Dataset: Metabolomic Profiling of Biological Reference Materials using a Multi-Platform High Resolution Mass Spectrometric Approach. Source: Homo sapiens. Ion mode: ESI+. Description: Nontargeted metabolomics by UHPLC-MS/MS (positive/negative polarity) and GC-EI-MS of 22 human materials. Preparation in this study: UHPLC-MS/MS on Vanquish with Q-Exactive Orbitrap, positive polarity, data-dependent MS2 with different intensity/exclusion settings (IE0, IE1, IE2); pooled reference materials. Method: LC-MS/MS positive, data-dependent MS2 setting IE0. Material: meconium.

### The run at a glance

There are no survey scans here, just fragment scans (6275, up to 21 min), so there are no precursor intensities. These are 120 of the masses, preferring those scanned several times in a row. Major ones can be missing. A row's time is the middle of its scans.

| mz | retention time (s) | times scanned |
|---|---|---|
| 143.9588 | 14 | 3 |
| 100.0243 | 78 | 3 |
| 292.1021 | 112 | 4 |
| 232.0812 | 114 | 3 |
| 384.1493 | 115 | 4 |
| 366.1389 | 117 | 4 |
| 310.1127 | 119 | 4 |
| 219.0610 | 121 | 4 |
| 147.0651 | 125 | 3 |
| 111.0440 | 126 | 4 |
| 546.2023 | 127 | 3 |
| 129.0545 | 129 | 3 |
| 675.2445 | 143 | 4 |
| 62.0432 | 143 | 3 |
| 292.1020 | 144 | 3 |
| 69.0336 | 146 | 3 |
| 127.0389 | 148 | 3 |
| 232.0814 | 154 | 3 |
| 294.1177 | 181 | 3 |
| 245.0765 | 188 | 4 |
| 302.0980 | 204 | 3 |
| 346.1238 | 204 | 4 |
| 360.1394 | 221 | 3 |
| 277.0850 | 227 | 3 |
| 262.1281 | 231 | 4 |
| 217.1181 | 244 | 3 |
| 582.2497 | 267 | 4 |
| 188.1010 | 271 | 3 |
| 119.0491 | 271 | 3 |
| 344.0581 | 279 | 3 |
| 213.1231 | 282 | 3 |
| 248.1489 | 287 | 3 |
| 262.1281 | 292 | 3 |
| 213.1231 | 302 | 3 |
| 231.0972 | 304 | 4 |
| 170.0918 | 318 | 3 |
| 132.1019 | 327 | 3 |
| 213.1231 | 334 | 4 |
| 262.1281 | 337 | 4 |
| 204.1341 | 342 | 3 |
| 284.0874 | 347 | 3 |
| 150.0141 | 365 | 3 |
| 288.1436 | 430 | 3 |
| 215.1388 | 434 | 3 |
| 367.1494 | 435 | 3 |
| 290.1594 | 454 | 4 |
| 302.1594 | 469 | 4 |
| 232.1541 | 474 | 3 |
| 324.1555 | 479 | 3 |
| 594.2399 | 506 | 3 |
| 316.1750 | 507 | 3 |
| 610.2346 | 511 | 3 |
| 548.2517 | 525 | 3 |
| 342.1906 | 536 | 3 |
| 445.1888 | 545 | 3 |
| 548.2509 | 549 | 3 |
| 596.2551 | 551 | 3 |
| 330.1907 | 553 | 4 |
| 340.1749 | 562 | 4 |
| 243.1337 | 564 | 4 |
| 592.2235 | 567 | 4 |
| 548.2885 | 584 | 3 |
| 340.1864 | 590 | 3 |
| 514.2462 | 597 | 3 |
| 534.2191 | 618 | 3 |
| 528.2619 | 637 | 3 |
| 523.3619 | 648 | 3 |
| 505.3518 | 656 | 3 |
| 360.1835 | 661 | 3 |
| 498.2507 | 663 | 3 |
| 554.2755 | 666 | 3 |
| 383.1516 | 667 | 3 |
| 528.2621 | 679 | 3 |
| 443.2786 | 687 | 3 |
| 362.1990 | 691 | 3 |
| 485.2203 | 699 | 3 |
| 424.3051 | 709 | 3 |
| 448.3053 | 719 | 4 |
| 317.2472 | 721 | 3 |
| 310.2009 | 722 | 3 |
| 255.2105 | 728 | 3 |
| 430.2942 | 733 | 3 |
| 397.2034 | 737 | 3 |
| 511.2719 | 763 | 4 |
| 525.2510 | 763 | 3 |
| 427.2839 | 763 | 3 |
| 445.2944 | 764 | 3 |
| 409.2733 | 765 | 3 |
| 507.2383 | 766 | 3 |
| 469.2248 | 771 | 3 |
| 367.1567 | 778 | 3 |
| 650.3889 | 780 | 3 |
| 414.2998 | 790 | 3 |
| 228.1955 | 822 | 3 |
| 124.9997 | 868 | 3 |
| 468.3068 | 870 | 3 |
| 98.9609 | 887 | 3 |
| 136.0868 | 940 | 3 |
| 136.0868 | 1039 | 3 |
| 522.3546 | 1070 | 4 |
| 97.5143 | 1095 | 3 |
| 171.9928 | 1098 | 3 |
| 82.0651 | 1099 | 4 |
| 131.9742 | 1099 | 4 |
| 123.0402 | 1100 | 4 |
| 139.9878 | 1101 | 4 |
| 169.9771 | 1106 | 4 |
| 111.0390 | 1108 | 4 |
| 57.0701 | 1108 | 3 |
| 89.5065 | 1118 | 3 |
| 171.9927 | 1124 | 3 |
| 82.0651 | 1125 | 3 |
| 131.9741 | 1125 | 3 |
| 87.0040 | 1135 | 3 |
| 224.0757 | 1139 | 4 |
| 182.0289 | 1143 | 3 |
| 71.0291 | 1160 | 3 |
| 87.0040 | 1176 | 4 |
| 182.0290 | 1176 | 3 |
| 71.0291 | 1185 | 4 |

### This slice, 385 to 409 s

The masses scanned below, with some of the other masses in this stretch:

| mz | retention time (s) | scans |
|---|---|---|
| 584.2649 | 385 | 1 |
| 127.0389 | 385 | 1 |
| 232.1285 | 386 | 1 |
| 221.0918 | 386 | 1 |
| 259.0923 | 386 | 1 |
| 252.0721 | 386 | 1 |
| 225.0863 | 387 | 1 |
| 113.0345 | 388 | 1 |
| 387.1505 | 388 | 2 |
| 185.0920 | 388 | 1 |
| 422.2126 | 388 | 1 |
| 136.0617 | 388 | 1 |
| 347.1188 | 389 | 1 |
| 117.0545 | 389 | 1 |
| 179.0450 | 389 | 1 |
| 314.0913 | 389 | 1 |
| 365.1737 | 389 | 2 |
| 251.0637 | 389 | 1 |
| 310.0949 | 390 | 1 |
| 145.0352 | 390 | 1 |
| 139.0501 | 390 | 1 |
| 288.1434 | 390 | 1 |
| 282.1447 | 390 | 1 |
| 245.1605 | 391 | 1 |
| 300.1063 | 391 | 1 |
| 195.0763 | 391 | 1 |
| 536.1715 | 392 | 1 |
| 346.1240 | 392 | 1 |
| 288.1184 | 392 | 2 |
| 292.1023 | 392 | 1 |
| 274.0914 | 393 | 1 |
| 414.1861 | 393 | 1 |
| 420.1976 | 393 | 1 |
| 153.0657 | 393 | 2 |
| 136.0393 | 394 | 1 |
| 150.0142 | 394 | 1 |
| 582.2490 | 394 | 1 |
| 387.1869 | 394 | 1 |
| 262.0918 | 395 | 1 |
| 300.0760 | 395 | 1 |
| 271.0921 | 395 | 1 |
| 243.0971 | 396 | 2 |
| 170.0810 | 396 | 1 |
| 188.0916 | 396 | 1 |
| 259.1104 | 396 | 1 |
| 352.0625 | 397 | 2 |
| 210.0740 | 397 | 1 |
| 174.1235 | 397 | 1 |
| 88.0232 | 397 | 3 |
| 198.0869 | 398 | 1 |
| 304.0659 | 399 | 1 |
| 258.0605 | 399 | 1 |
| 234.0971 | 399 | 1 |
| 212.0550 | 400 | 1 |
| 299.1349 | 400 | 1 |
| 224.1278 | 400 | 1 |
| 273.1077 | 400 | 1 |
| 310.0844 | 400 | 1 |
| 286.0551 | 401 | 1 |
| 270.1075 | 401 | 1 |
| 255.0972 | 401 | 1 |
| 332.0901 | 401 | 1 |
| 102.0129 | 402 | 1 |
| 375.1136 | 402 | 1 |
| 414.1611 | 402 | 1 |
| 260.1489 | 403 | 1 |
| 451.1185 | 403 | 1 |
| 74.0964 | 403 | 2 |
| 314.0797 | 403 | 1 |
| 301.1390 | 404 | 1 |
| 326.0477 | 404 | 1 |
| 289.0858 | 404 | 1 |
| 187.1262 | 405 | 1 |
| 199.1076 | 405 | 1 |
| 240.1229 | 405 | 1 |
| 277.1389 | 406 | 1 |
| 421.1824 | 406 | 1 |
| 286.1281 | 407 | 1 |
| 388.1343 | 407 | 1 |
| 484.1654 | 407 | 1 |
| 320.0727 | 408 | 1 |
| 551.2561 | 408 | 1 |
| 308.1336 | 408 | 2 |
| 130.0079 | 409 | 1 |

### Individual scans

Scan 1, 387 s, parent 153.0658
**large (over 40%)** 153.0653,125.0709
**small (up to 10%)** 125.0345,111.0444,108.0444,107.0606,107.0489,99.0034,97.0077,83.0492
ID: The ion is C7H9N2O2+. Confidence 1.00.
Fragment ions: 83.0492 = C5H7O+ loss of C2H2N2O | 107.0606 = C6H7N2+ loss of CH2O2 | 108.0444 = C6H6NO+ loss of CH3NO | 111.0444 = C6H7O2+ loss of CH2N2 | 125.0345 = C5H5N2O2+ loss of C2H4 | 125.0709 = C6H9N2O+ loss of CO | 153.0653 = precursor

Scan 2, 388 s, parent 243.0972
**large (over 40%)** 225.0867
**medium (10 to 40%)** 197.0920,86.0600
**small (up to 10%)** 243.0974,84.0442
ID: Likely formula C10H14N2O5 ([M+H]+, ion C10H15N2O5+). Confidence 0.98. Likely class: Carboxylic acids and derivatives.
Chance of each structure for C10H14N2O5 [M+H]+: O=C(O)CCC1NC(=O)C2CC(O)CN2C1=O (in silico) (0.20) | something else (0.80)
Fragment ions: 84.0442 = C4H6NO+ loss of C6H9NO4 | 86.0600 = C4H8NO+ loss of C6H7NO4 | 197.0920 = C9H13N2O3+ loss of CH2O2 | 225.0867 = C10H13N2O4+ loss of H2O | 243.0974 = precursor

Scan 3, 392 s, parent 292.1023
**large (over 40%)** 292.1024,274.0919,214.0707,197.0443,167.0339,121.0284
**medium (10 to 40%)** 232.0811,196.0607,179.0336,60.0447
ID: The ion is C11H18NO8+. Confidence 1.00. Likely class: Organooxygen compounds.
Fragment ions: 60.0447 = C2H6NO+ | 121.0284 = C7H5O2+ | 167.0339 = C8H7O4+ | 179.0336 = C9H7O4+ | 196.0607 = C9H10NO4+ | 197.0443 = C9H9O5+ | 214.0707 = C9H12NO5+ loss of C2H6O3 | 232.0811 = C9H14NO6+ loss of C2H4O2 | 274.0919 = C11H16NO7+ loss of H2O | 292.1024 = precursor

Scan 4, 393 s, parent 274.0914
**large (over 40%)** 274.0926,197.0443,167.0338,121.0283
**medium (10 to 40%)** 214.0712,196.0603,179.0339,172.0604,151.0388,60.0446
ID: The ion is C11H16NO7+. Confidence 1.00. Likely class: Organooxygen compounds.
Fragment ions: 60.0446 = C2H6NO+ | 121.0283 = C7H5O2+ loss of C4H11NO5 | 151.0388 = C8H7O3+ loss of C3H9NO4 | 167.0338 = C8H7O4+ loss of C3H9NO3 | 172.0604 = C7H10NO4+ loss of C4H6O3 | 179.0339 = C9H7O4+ | 196.0603 = C9H10NO4+ loss of C2H6O3 | 197.0443 = C9H9O5+ loss of C2H7NO2 | 214.0712 = C9H12NO5+ loss of C2H4O2 | 274.0926 = precursor

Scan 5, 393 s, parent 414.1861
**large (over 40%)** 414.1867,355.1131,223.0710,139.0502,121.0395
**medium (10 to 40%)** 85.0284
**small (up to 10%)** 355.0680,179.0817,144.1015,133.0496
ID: Ion formula probably C18H28N3O8+. Confidence 0.70.
Chance of each structure for C18H27N3O8 [M+H]+: C[N+](C)(C)CC(CC(=O)[O-])OC(=O)c1cn(C2OC(CO)C(O)C2O)ccc1=N (in silico) (0.11) | something else (0.89)
Fragment ions: 85.0284 = C4H5O2+ | 121.0395 = C6H5N2O+ | 139.0502 = C6H7N2O2+ | 179.0817 = C9H11N2O2+ | 223.0710 = C10H11N2O4+ loss of C8H17NO4 | 355.1131 = C15H19N2O8+ loss of C3H9N | 414.1867 = precursor

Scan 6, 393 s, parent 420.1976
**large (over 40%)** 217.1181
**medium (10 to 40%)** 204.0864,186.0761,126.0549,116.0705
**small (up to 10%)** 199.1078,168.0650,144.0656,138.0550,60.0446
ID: Likely formula C17H29N3O9 ([M+H]+, ion C17H30N3O9+). Confidence 1.00. Likely class: Organooxygen compounds.
Chance of each structure for C17H29N3O9 [M+H]+: CC(=O)NC1C(OC(C)C(N)C(=O)N2CCCC2C(=O)O)OC(CO)C(O)C1O (in silico) (0.20) | something else (0.80)
Fragment ions: 60.0446 = C2H6NO+ | 116.0705 = C5H10NO2+ | 126.0549 = C6H8NO2+ | 138.0550 = C7H8NO2+ | 144.0656 = C6H10NO3+ | 168.0650 = C8H10NO3+ | 186.0761 = C8H12NO4+ | 199.1078 = C9H15N2O3+ | 204.0864 = C8H14NO5+ | 217.1181 = C9H17N2O4+

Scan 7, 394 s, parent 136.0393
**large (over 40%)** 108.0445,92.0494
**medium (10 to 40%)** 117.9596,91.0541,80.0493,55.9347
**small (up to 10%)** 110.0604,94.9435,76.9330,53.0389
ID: The ion is C7H6NO2+. Confidence 0.99.
Chance of each structure for C7H5NO2 [M+H]+: 1H-pyrano[3,2-b]pyrrol-5-one, O=c1ccc2[nH]ccc2o1 (0.13) | 2H-pyrano[3,4-c]pyrrol-4-one, O=c1occc2c[nH]cc12 (0.07) | O=c1ccc2c[nH]cc2o1 (in silico) (0.06) | 1H-pyrano[4,3-b]pyrrol-4-one, O=c1occc2[nH]ccc12 (0.05) | something else (0.69)
Fragment ions: 53.0389 = C4H5+ loss of C3HNO2 | 80.0493 = C5H6N+ loss of C2O2 | 92.0494 = C6H6N+ loss of CO2 | 108.0445 = C6H6NO+ loss of CO

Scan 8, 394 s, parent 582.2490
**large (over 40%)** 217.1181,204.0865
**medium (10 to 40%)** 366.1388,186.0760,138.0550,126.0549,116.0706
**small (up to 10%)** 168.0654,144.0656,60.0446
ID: Likely formula C23H39N3O14 ([M+H]+, ion C23H40N3O14+). Confidence 0.96. Likely class: Organooxygen compounds.
Chance of each structure for C23H39N3O14 [M+H]+: CC(=O)NC1C(OC(C)C(N)C(=O)N2CCCC2C(=O)O)OC(CO)C(O)C1OC1OC(CO)C(O)C(O)C1O (in silico) (0.16) | something else (0.84)
Fragment ions: 60.0446 = C2H6NO+ | 116.0706 = C5H10NO2+ | 126.0549 = C6H8NO2+ | 138.0550 = C7H8NO2+ | 144.0656 = C6H10NO3+ | 168.0654 = C8H10NO3+ | 186.0760 = C8H12NO4+ | 204.0865 = C8H14NO5+ | 217.1181 = C9H17N2O4+ | 366.1388 = C14H24NO10+

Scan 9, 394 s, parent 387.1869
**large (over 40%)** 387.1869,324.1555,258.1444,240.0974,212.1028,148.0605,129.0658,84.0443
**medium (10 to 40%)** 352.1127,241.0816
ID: The ion is C16H27N4O7+. Confidence 0.99.
Fragment ions: 84.0443 = C4H6NO+ | 129.0658 = C5H9N2O2+ | 148.0605 = C5H10NO4+ | 212.1028 = C9H14N3O3+ loss of C7H13NO4 | 240.0974 = C10H14N3O4+ loss of C6H13NO3 | 241.0816 = C10H13N2O5+ loss of C6H14N2O2 | 258.1444 = C11H20N3O4+ loss of C5H7NO3 | 324.1555 = C15H22N3O5+ loss of CH5NO2 | 387.1869 = precursor

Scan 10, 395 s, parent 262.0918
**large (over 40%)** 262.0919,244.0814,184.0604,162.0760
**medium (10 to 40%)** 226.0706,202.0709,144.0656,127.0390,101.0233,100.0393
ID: The ion is C10H16NO7+. Confidence 1.00.
Fragment ions: 100.0393 = C4H6NO2+ loss of C6H10O5 | 101.0233 = C4H5O3+ loss of C6H11NO4 | 127.0390 = C6H7O3+ loss of C4H9NO4 | 144.0656 = C6H10NO3+ loss of C4H6O4 | 162.0760 = C6H12NO4+ loss of C4H4O3 | 184.0604 = C8H10NO4+ loss of C2H6O3 | 202.0709 = C8H12NO5+ loss of C2H4O2 | 226.0706 = C10H12NO5+ loss of 2 H2O | 244.0814 = C10H14NO6+ loss of H2O | 262.0919 = precursor

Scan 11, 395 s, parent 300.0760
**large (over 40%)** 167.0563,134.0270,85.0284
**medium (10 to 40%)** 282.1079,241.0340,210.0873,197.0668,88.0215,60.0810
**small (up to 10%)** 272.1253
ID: Formula only (level 4): C10H13N5O4S, [M+H]+.
Fragment ions: 60.0810 = C3H10N+ | 85.0284 = C4H5O2+ | 88.0215 = C3H6NS+ | 134.0270 = C4H8NO2S+ loss of C6H6N4O2 | 167.0563 = C6H7N4O2+ loss of C4H7NO2S | 197.0668 = C7H9N4O3+ loss of C3H5NOS | 210.0873 = C9H12N3O3+ loss of CH2N2OS

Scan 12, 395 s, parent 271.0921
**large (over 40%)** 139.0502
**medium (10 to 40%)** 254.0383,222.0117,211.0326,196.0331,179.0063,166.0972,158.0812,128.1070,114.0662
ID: Likely formula C11H14N2O6 ([M+H]+, ion C11H15N2O6+).

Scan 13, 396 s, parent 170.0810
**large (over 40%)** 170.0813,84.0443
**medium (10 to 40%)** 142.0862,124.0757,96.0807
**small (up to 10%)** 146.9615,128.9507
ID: The ion is C8H12NO3+. Confidence 1.00.
Fragment ions: 84.0443 = C4H6NO+ loss of C4H6O2 | 96.0807 = C6H10N+ loss of C2H2O3 | 124.0757 = C7H10NO+ loss of CH2O2 | 142.0862 = C7H12NO2+ loss of CO | 170.0813 = precursor

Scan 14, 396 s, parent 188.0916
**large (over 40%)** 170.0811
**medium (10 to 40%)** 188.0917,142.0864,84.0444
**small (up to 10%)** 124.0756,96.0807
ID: The ion is C8H14NO4+. Confidence 1.00. Likely class: Carboxylic acids and derivatives. Possibly formed in the source.
Fragment ions: 84.0444 = C4H6NO+ loss of C4H8O3 | 124.0756 = C7H10NO+ loss of CH2O2 + H2O | 142.0864 = C7H12NO2+ loss of CH2O2 | 170.0811 = C8H12NO3+ loss of H2O | 188.0917 = precursor

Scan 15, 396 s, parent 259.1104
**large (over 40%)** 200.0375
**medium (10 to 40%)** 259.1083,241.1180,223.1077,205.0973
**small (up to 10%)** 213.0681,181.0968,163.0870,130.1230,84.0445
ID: Ranked ion formulas (unconfirmed): C11H19N2O3S+ 0.83. The first would be C11H18N2O3S as [M+H]+. Under C11H19N2O3S+: fragments: 223.1077 C11H15N2O3+, 205.0973 C11H13N2O2+, 200.0375 C8H10NO3S+, 181.0968 C9H13N2O2+, 163.0870 C9H11N2O+, 130.1230 C7H16NO+, 84.0445 C4H6NO+. Losses from the precursor: C3H9N to 200.0375.

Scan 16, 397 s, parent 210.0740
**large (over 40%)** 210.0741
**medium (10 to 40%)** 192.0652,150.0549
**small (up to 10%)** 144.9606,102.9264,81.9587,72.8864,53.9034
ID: The ion is C8H13NNaO4+. This ion alone may not settle the call.

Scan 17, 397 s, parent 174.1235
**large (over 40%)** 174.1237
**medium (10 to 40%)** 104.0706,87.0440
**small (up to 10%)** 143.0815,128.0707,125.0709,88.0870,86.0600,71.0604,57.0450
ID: Likely formula C7H15N3O2 ([M+H]+, ion C7H16N3O2+). Confidence 0.99. Likely class: Carboxylic acids and derivatives.
Chance of each structure for C7H15N3O2 [M+H]+: CN=C(NC)NCCCC(=O)O (in silico) (0.21) | something else (0.79)
Fragment ions: 57.0450 = C2H5N2+ loss of C5H11NO2 | 71.0604 = C3H7N2+ loss of C4H9NO2 | 86.0600 = C4H8NO+ loss of C3H8N2O | 87.0440 = C4H7O2+ loss of C3H9N3 | 88.0870 = C3H10N3+ loss of C4H6O2 | 104.0706 = C4H10NO2+ loss of C3H6N2 | 125.0709 = C6H9N2O+ | 128.0707 = C6H10NO2+ loss of CH6N2 | 143.0815 = C6H11N2O2+ loss of CH5N | 174.1237 = precursor

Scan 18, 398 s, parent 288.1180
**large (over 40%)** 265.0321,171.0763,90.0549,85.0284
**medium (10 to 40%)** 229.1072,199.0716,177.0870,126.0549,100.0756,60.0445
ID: Ion formula probably C11H18N3O6+. This scan alone may not settle the call. Confidence 0.61.
Fragment ions: 60.0445 = C2H6NO+ | 85.0284 = C4H5O2+ | 90.0549 = C3H8NO2+ loss of C8H10N2O4 | 100.0756 = C5H10NO+ loss of C6H8N2O5 | 126.0549 = C6H8NO2+ loss of C5H10N2O4 | 171.0763 = C7H11N2O3+ loss of C4H7NO3 | 177.0870 = C6H13N2O4+ loss of C5H5NO2 | 199.0716 = C8H11N2O4+ loss of C3H7NO2

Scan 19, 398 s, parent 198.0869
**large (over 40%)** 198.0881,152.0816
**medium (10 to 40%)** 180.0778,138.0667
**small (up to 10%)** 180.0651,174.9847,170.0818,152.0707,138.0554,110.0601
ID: Likely formula C8H11N3O3 ([M+H]+, ion C8H12N3O3+). Confidence 0.95. Likely class: Diazines.
Chance of each structure for C8H11N3O3 [M+H]+: 3-(2-amino-4-methyl-6-oxo-1H-pyrimidin-5-yl)propanoic acid, Cc1nc(N)[nH]c(=O)c1CCC(=O)O (0.44) | 3-(3-methoxy-5-methyl-1,2,4-triazin-6-yl)propanoic acid, COc1nnc(CCC(=O)O)c(C)n1 (0.03) | something else (0.53)
Fragment ions: 110.0601 = C6H8NO+ loss of C2H4N2O2 | 138.0554 = C7H8NO2+ loss of CH4N2O | 138.0667 = C6H8N3O+ loss of C2H4O2 | 152.0816 = C7H10N3O+ loss of CH2O2 | 198.0881 = precursor

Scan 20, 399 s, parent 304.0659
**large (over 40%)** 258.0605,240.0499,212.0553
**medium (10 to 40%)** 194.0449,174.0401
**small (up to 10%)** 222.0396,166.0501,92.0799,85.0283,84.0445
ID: The ion is C11H14NO9+. Confidence 1.00. Likely class: Carboxylic acids and derivatives.
Fragment ions: 84.0445 = C4H6NO+ | 85.0283 = C4H5O2+ | 166.0501 = C8H8NO3+ loss of C3H6O6 | 174.0401 = C6H8NO5+ loss of C5H6O4 | 194.0449 = C9H8NO4+ loss of C2H6O5 | 212.0553 = C9H10NO5+ loss of C2H4O4 | 222.0396 = C10H8NO5+ | 240.0499 = C10H10NO6+ loss of CH2O2 + H2O | 258.0605 = C10H12NO7+ loss of CH2O2

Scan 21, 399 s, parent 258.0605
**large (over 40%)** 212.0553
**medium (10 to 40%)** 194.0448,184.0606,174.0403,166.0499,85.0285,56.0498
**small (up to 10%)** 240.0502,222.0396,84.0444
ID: The ion is C10H12NO7+. Confidence 1.00. Likely class: Carboxylic acids and derivatives.
Fragment ions: 56.0498 = C3H6N+ | 84.0444 = C4H6NO+ loss of C6H6O6 | 85.0285 = C4H5O2+ loss of C6H7NO5 | 166.0499 = C8H8NO3+ loss of C2H4O4 | 174.0403 = C6H8NO5+ loss of C4H4O2 | 184.0606 = C8H10NO4+ loss of C2H2O3 | 194.0448 = C9H8NO4+ loss of CH2O2 + H2O | 212.0553 = C9H10NO5+ loss of CH2O2 | 222.0396 = C10H8NO5+ loss of 2 H2O | 240.0502 = C10H10NO6+ loss of H2O

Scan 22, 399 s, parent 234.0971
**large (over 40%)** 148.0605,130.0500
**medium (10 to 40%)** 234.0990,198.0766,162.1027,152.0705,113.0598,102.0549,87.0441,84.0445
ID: Likely formula C9H15NO6 ([M+H]+, ion C9H16NO6+). Confidence 0.98. Likely class: Carboxylic acids and derivatives.
Chance of each structure for C9H15NO6 [M+H]+: 2-(4-hydroxybutanoylamino)pentanedioic acid, O=C(O)CCC(NC(=O)CCCO)C(=O)O (0.15) | 2-(3-hydroxybutanoylamino)pentanedioic acid, CC(O)CC(=O)NC(CCC(=O)O)C(=O)O (in silico) (0.05) | something else (0.80)
Fragment ions: 84.0445 = C4H6NO+ loss of C5H10O5 | 87.0441 = C4H7O2+ loss of C5H9NO4 | 102.0549 = C4H8NO2+ loss of C5H8O4 | 113.0598 = C6H9O2+ loss of C3H7NO4 | 130.0500 = C5H8NO3+ loss of C4H8O3 | 148.0605 = C5H10NO4+ loss of C4H6O2 | 152.0705 = C8H10NO2+ | 198.0766 = C9H12NO4+ loss of 2 H2O | 234.0990 = precursor

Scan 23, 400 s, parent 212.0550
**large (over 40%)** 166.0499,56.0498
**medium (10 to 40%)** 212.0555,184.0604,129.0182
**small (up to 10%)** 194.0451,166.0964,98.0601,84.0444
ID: The ion is C9H10NO5+. Confidence 0.99. Likely class: Carboxylic acids and derivatives.
Fragment ions: 56.0498 = C3H6N+ loss of C6H4O5 | 98.0601 = C5H8NO+ loss of C4H2O4 | 129.0182 = C5H5O4+ loss of C4H5NO | 166.0499 = C8H8NO3+ loss of CH2O2 | 184.0604 = C8H10NO4+ loss of CO | 194.0451 = C9H8NO4+ loss of H2O | 212.0555 = precursor

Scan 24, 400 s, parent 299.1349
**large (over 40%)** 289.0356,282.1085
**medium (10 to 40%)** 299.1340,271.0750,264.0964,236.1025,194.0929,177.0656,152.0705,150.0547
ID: Ion formula probably C12H19N4O5+. Confidence 0.82.
Fragment ions: 150.0547 = C8H8NO2+ loss of C4H11N3O3 | 152.0705 = C8H10NO2+ loss of C4H9N3O3 | 177.0656 = C9H9N2O2+ loss of C3H10N2O3 | 194.0929 = C9H12N3O2+ loss of C3H7NO3 | 236.1025 = C11H14N3O3+ loss of CH5NO2 | 282.1085 = C12H16N3O5+ loss of NH3 | 299.1340 = precursor

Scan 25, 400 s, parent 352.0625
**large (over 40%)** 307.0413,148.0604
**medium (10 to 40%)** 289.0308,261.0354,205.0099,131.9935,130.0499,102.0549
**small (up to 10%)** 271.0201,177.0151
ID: Likely formula C11H17N3O6S2 ([M+H]+, ion C11H18N3O6S2+). Confidence 0.81. Likely class: Carboxylic acids and derivatives.
Fragment ions: 102.0549 = C4H8NO2+ | 130.0499 = C5H8NO3+ | 148.0604 = C5H10NO4+ | 205.0099 = C6H9N2O2S2+ loss of C5H9NO4 | 261.0354 = C9H13N2O3S2+ loss of C2H5NO3 | 271.0201 = C10H11N2O3S2+ | 289.0308 = C10H13N2O4S2+ loss of CH5NO2 | 307.0413 = C10H15N2O5S2+ loss of CH3NO

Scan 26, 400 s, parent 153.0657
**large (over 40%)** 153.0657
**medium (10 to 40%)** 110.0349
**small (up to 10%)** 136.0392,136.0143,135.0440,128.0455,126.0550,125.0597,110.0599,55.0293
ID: The ion is C7H9N2O2+.

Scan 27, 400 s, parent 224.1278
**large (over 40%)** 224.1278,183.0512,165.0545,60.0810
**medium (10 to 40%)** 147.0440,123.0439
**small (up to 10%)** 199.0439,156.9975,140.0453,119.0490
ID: Ion formula probably C12H18NO3+. Confidence 0.74.
Fragment ions: 60.0810 = C3H10N+ loss of C9H8O3 | 119.0490 = C8H7O+ loss of C4H11NO2 | 123.0439 = C7H7O2+ loss of C5H11NO | 147.0440 = C9H7O2+ | 165.0545 = C9H9O3+ loss of C3H9N | 224.1278 = precursor

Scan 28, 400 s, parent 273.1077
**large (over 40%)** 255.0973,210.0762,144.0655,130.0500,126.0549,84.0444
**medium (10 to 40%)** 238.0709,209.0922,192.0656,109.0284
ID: Likely formula C11H16N2O6 ([M+H]+, ion C11H17N2O6+). Confidence 0.85. Likely class: Carboxylic acids and derivatives.
Fragment ions: 84.0444 = C4H6NO+ loss of C7H11NO5 | 109.0284 = C6H5O2+ loss of C5H12N2O4 | 126.0549 = C6H8NO2+ loss of C5H9NO4 | 130.0500 = C5H8NO3+ loss of C6H9NO3 | 144.0655 = C6H10NO3+ loss of C5H7NO3 | 192.0656 = C10H10NO3+ | 209.0922 = C10H13N2O3+ loss of CH2O2 + H2O | 210.0762 = C10H12NO4+ loss of CH5NO2 | 238.0709 = C11H12NO5+ loss of H2O + NH3 | 255.0973 = C11H15N2O5+ loss of H2O

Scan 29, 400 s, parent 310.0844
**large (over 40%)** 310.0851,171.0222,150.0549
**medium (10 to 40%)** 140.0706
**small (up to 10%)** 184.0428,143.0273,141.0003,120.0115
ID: Likely formula C13H15N3O4S ([M+H]+, ion C13H16N3O4S+). Confidence 0.96.
Fragment ions: 140.0706 = C7H10NO2+ loss of C6H6N2O2S | 143.0273 = C5H7N2OS+ loss of C8H9NO3 | 150.0549 = C8H8NO2+ loss of C5H8N2O2S | 171.0222 = C6H7N2O2S+ loss of C7H9NO2 | 184.0428 = C8H10NO2S+ loss of C5H6N2O2 | 310.0851 = precursor

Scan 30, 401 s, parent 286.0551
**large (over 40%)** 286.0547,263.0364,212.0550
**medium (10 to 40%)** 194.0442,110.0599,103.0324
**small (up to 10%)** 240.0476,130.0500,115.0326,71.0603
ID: Losses from the precursor: C2H2O3 to 212.0550. Fragments with one fitting formula: 130.0500 C5H8NO3+, 110.0599 C6H8NO+, 71.0603 C3H7N2+.

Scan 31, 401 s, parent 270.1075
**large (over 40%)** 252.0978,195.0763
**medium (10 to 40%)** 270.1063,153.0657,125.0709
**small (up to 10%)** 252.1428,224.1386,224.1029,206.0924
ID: Likely formula C11H15N3O5 ([M+H]+, ion C11H16N3O5+). Confidence 0.99. Likely class: Carboxylic acids and derivatives.
Chance of each structure for C11H15N3O5 [M+H]+: O=C(O)CNC(=O)CC1NC(=O)C2CCCN2C1=O (in silico) (0.16) | something else (0.84)
Fragment ions: 125.0709 = C6H9N2O+ loss of C5H7NO4 | 153.0657 = C7H9N2O2+ loss of C4H7NO3 | 195.0763 = C9H11N2O3+ loss of C2H5NO2 | 206.0924 = C10H12N3O2+ loss of CH2O2 + H2O | 252.0978 = C11H14N3O4+ loss of H2O | 270.1063 = precursor

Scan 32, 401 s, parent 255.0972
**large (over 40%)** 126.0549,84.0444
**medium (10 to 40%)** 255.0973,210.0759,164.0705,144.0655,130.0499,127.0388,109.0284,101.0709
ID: Elutes with scan 28, and together they fit one molecule, C11H16N2O6, as [M+H]+ there and [M+H-H2O]+ here. That would make the ion C11H15N2O5+.
Fragment ions: 84.0444 = C4H6NO+ loss of C7H9NO4 | 101.0709 = C4H9N2O+ loss of C7H6O4 | 109.0284 = C6H5O2+ loss of C5H10N2O3 | 126.0549 = C6H8NO2+ loss of C5H7NO3 | 127.0388 = C6H7O3+ loss of C5H8N2O2 | 130.0499 = C5H8NO3+ loss of C6H7NO2 | 144.0655 = C6H10NO3+ loss of C5H5NO2 | 164.0705 = C9H10NO2+ loss of C2H5NO3 | 210.0759 = C10H12NO4+ loss of CH3NO | 255.0973 = precursor

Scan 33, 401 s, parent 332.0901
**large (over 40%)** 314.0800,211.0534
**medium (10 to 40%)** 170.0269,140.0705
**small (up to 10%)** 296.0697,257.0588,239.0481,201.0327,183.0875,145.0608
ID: The ion is C12H18N3O6S+. This ion alone may not settle the call. Confidence 0.90.
Fragment ions: 140.0705 = C7H10NO2+ loss of C5H8N2O4S | 145.0608 = C5H9N2O3+ loss of C7H9NO3S | 170.0269 = C7H8NO2S+ loss of C5H10N2O4 | 201.0327 = C7H9N2O3S+ loss of C5H9NO3 | 211.0534 = C9H11N2O2S+ loss of C3H7NO4 | 239.0481 = C10H11N2O3S+ loss of C2H7NO3 | 257.0588 = C10H13N2O4S+ loss of C2H5NO2 | 296.0697 = C12H14N3O4S+ loss of 2 H2O | 314.0800 = C12H16N3O5S+ loss of H2O

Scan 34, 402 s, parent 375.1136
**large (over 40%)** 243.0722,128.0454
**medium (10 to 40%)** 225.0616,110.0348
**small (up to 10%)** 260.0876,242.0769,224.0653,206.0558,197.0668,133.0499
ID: [M+H]+ of C13H18N4O9, probably Nc1c(C(=O)NC(CC(=O)O)C(=O)O)ncn1C1OC(CO)C(O)C1O. Confidence 0.74. Likely class: Purine nucleosides.
Chance of each structure for C13H18N4O9 [M+H]+: Nc1c(C(=O)NC(CC(=O)O)C(=O)O)ncn1C1OC(CO)C(O)C1O (0.74) | something else (0.26)
Fragment ions: 110.0348 = C4H4N3O+ | 128.0454 = C4H6N3O2+ | 197.0668 = C7H9N4O3+ loss of C6H10O6 | 206.0558 = C9H8N3O3+ loss of C4H11NO6 | 225.0616 = C8H9N4O4+ loss of C5H10O5 | 242.0769 = C9H12N3O5+ loss of C4H7NO4 | 243.0722 = C8H11N4O5+ loss of C5H8O4 | 260.0876 = C9H14N3O6+ loss of C4H5NO3

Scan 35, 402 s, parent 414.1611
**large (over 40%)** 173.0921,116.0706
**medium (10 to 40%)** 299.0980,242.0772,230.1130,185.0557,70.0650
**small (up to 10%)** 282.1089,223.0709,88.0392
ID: Likely formula C16H23N5O8 ([M+H]+, ion C16H24N5O8+). Confidence 0.74.
Fragment ions: 70.0650 = C4H8N+ | 88.0392 = C3H6NO2+ | 116.0706 = C5H10NO2+ | 173.0921 = C7H13N2O3+ | 185.0557 = C7H9N2O4+ | 223.0709 = C10H11N2O4+ loss of C6H13N3O4 | 230.1130 = C9H16N3O4+ loss of C7H8N2O4 | 242.0772 = C9H12N3O5+ loss of C7H12N2O3 | 282.1089 = C12H16N3O5+ loss of C4H8N2O3 | 299.0980 = C11H15N4O6+ loss of C5H9NO2

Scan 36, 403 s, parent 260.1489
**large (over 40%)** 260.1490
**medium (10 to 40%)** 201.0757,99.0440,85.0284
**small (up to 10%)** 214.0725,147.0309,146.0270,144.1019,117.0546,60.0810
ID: acylcarnitine; CAR 5:1;O; C12H21NO5; [M+H]+.
Fragment ions: 60.0810 = C3H10N+ | 85.0284 = C4H5O2+ loss of C8H17NO3 | 99.0440 = C5H7O2+ loss of C7H15NO3 | 117.0546 = C5H9O3+ loss of C7H13NO2 | 144.1019 = C7H14NO2+ loss of C5H8O3 | 201.0757 = C9H13O5+ loss of C3H9N | 260.1490 = precursor

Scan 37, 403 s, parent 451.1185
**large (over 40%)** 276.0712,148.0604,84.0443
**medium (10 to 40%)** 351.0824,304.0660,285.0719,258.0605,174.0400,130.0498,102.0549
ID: Likely formula C16H22N2O13 ([M+H]+, ion C16H23N2O13+). Confidence 0.98. Likely class: Carboxylic acids and derivatives.
Chance of each structure for C16H22N2O13 [M+H]+: beta-citryl-Glu-Glu, O=C(O)CCC(NC(=O)C(CCC(=O)O)NC(=O)C(O)(CC(=O)O)CC(=O)O)C(=O)O (0.21) | O=C(O)CCC(NC(=O)C(CCC(=O)O)NC(=O)CC(O)(CC(=O)O)C(=O)O)C(=O)O (in silico) (0.05) | something else (0.74)
Fragment ions: 84.0443 = C4H6NO+ | 102.0549 = C4H8NO2+ | 130.0498 = C5H8NO3+ | 148.0604 = C5H10NO4+ | 174.0400 = C6H8NO5+ | 258.0605 = C10H12NO7+ loss of C6H11NO6 | 276.0712 = C10H14NO8+ loss of C6H9NO5 | 285.0719 = C11H13N2O7+ loss of C5H10O6 | 304.0660 = C11H14NO9+ loss of C5H9NO4 | 351.0824 = C15H15N2O8+

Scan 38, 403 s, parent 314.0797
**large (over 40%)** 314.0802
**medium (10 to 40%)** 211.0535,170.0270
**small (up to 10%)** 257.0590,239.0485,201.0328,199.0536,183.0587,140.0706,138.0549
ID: The ion is C12H16N3O5S+. Confidence 1.00.
Fragment ions: 138.0549 = C7H8NO2+ loss of C5H8N2O3S | 140.0706 = C7H10NO2+ loss of C5H6N2O3S | 170.0270 = C7H8NO2S+ loss of C5H8N2O3 | 183.0587 = C8H11N2OS+ loss of C4H5NO4 | 199.0536 = C8H11N2O2S+ loss of C4H5NO3 | 201.0328 = C7H9N2O3S+ loss of C5H7NO2 | 211.0535 = C9H11N2O2S+ loss of C3H5NO3 | 239.0485 = C10H11N2O3S+ loss of C2H5NO2 | 257.0590 = C10H13N2O4S+ loss of C2H3NO | 314.0802 = precursor

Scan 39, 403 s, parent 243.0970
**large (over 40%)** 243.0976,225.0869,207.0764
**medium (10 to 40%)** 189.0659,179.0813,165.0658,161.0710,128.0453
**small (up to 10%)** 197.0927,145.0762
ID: Likely formula C10H14N2O5 ([M+H]+, ion C10H15N2O5+). Confidence 0.87.
Fragment ions: 145.0762 = C9H9N2+ | 161.0710 = C9H9N2O+ | 165.0658 = C8H9N2O2+ loss of C2H6O3 | 179.0813 = C9H11N2O2+ loss of CH2O2 + H2O | 189.0659 = C10H9N2O2+ loss of 3 H2O | 197.0927 = C9H13N2O3+ loss of CH2O2 | 207.0764 = C10H11N2O3+ loss of 2 H2O | 225.0869 = C10H13N2O4+ loss of H2O | 243.0976 = precursor

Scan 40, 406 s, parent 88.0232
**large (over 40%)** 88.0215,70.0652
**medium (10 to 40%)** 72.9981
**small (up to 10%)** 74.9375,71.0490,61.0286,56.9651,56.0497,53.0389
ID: No confident match or formula.

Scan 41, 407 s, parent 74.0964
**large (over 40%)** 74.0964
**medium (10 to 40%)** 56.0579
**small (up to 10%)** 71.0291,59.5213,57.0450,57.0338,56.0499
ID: The ion is C4H12N+.

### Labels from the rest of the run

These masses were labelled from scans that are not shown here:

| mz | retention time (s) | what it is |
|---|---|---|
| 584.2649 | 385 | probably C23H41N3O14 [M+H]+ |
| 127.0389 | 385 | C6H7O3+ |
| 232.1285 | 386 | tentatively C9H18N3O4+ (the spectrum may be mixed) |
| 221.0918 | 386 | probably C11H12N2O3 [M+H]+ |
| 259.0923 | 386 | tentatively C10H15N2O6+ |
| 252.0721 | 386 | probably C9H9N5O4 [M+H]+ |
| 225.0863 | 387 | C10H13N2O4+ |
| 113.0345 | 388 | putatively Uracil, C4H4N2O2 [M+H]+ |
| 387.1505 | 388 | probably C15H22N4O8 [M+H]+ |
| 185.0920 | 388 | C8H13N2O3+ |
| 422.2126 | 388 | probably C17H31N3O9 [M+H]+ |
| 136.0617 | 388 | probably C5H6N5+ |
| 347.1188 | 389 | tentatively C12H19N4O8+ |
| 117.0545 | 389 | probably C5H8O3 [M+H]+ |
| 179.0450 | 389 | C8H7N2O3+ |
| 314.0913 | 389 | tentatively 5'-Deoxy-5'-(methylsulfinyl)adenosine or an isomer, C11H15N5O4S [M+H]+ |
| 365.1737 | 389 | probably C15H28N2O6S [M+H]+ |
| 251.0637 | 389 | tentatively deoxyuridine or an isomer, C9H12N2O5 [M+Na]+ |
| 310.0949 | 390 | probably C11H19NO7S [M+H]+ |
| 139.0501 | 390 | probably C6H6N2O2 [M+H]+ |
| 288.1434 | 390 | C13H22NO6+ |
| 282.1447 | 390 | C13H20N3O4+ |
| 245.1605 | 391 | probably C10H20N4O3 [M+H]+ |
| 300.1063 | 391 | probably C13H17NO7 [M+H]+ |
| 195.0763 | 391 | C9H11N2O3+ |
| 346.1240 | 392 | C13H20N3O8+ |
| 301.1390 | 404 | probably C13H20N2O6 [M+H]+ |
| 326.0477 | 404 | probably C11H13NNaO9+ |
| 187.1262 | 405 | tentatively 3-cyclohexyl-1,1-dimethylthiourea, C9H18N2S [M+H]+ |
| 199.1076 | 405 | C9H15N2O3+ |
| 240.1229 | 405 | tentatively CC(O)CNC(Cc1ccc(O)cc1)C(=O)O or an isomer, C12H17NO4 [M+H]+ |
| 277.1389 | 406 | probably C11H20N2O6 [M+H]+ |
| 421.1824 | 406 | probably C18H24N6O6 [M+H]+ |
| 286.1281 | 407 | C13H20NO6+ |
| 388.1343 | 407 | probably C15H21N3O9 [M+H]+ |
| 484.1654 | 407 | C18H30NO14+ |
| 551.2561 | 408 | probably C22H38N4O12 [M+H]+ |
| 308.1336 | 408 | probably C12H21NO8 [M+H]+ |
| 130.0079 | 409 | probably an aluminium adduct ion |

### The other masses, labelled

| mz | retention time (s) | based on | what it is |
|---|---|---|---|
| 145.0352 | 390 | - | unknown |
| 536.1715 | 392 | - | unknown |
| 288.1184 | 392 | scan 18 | tentatively C11H18N3O6+ |
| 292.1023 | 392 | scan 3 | C11H18NO8+ |
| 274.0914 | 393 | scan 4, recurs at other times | C11H16NO7+ (perhaps background, or a peak's tail) |
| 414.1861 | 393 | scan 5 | tentatively C18H28N3O8+ |
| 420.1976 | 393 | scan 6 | probably C17H29N3O9 [M+H]+ |
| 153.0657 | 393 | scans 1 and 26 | C7H9N2O2+ |
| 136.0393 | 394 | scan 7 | C7H6NO2+ |
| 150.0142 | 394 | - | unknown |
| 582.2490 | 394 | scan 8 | probably C23H39N3O14 [M+H]+ |
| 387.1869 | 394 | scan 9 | C16H27N4O7+ |
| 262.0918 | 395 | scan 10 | C10H16NO7+ |
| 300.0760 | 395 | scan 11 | probably C10H13N5O4S [M+H]+ |
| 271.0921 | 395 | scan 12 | probably C11H14N2O6 [M+H]+ |
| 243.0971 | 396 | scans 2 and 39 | probably C10H14N2O5 [M+H]+ |
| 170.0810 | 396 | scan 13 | C8H12NO3+ |
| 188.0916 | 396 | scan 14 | C8H14NO4+ |
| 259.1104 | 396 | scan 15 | unknown |
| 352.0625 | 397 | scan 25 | probably C11H17N3O6S2 [M+H]+ |
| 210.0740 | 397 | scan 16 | probably C8H13NNaO4+ |
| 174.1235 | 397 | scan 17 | probably C7H15N3O2 [M+H]+ |
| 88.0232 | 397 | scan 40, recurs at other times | unknown (perhaps background, or a peak's tail) |
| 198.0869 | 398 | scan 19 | probably C8H11N3O3 [M+H]+ |
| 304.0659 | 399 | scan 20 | C11H14NO9+ |
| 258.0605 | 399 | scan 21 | C10H12NO7+ |
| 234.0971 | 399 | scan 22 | probably C9H15NO6 [M+H]+ |
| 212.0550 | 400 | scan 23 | C9H10NO5+ |
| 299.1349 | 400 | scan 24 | tentatively C12H19N4O5+ |
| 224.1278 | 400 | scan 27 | tentatively C12H18NO3+ |
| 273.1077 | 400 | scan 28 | probably C11H16N2O6 [M+H]+ |
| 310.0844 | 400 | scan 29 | probably C13H15N3O4S [M+H]+ |
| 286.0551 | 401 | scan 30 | unknown |
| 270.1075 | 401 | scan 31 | probably C11H15N3O5 [M+H]+ |
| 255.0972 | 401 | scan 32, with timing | probably [M+H-H2O]+ of the molecule that gives 273.1077 (C11H16N2O6) |
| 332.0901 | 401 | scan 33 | probably C12H18N3O6S+ |
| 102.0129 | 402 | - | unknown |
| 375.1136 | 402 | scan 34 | likely Nc1c(C(=O)NC(CC(=O)O)C(=O)O)ncn1C1OC(CO)C(O)C1O, C13H18N4O9 [M+H]+ |
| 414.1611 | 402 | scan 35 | probably C16H23N5O8 [M+H]+ |
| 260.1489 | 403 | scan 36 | CAR 5:1;O, C12H21NO5 [M+H]+ |
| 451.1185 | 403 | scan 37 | probably C16H22N2O13 [M+H]+ |
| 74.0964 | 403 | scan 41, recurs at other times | probably C4H12N+ (perhaps background, or a peak's tail) |
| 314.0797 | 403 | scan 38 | C12H16N3O5S+ |
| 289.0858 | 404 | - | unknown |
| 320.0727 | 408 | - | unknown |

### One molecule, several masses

- At 400 s, 2 masses probably come from one molecule, C11H16N2O6: 273.1077 [M+H]+ and 255.0972 [M+H-H2O]+.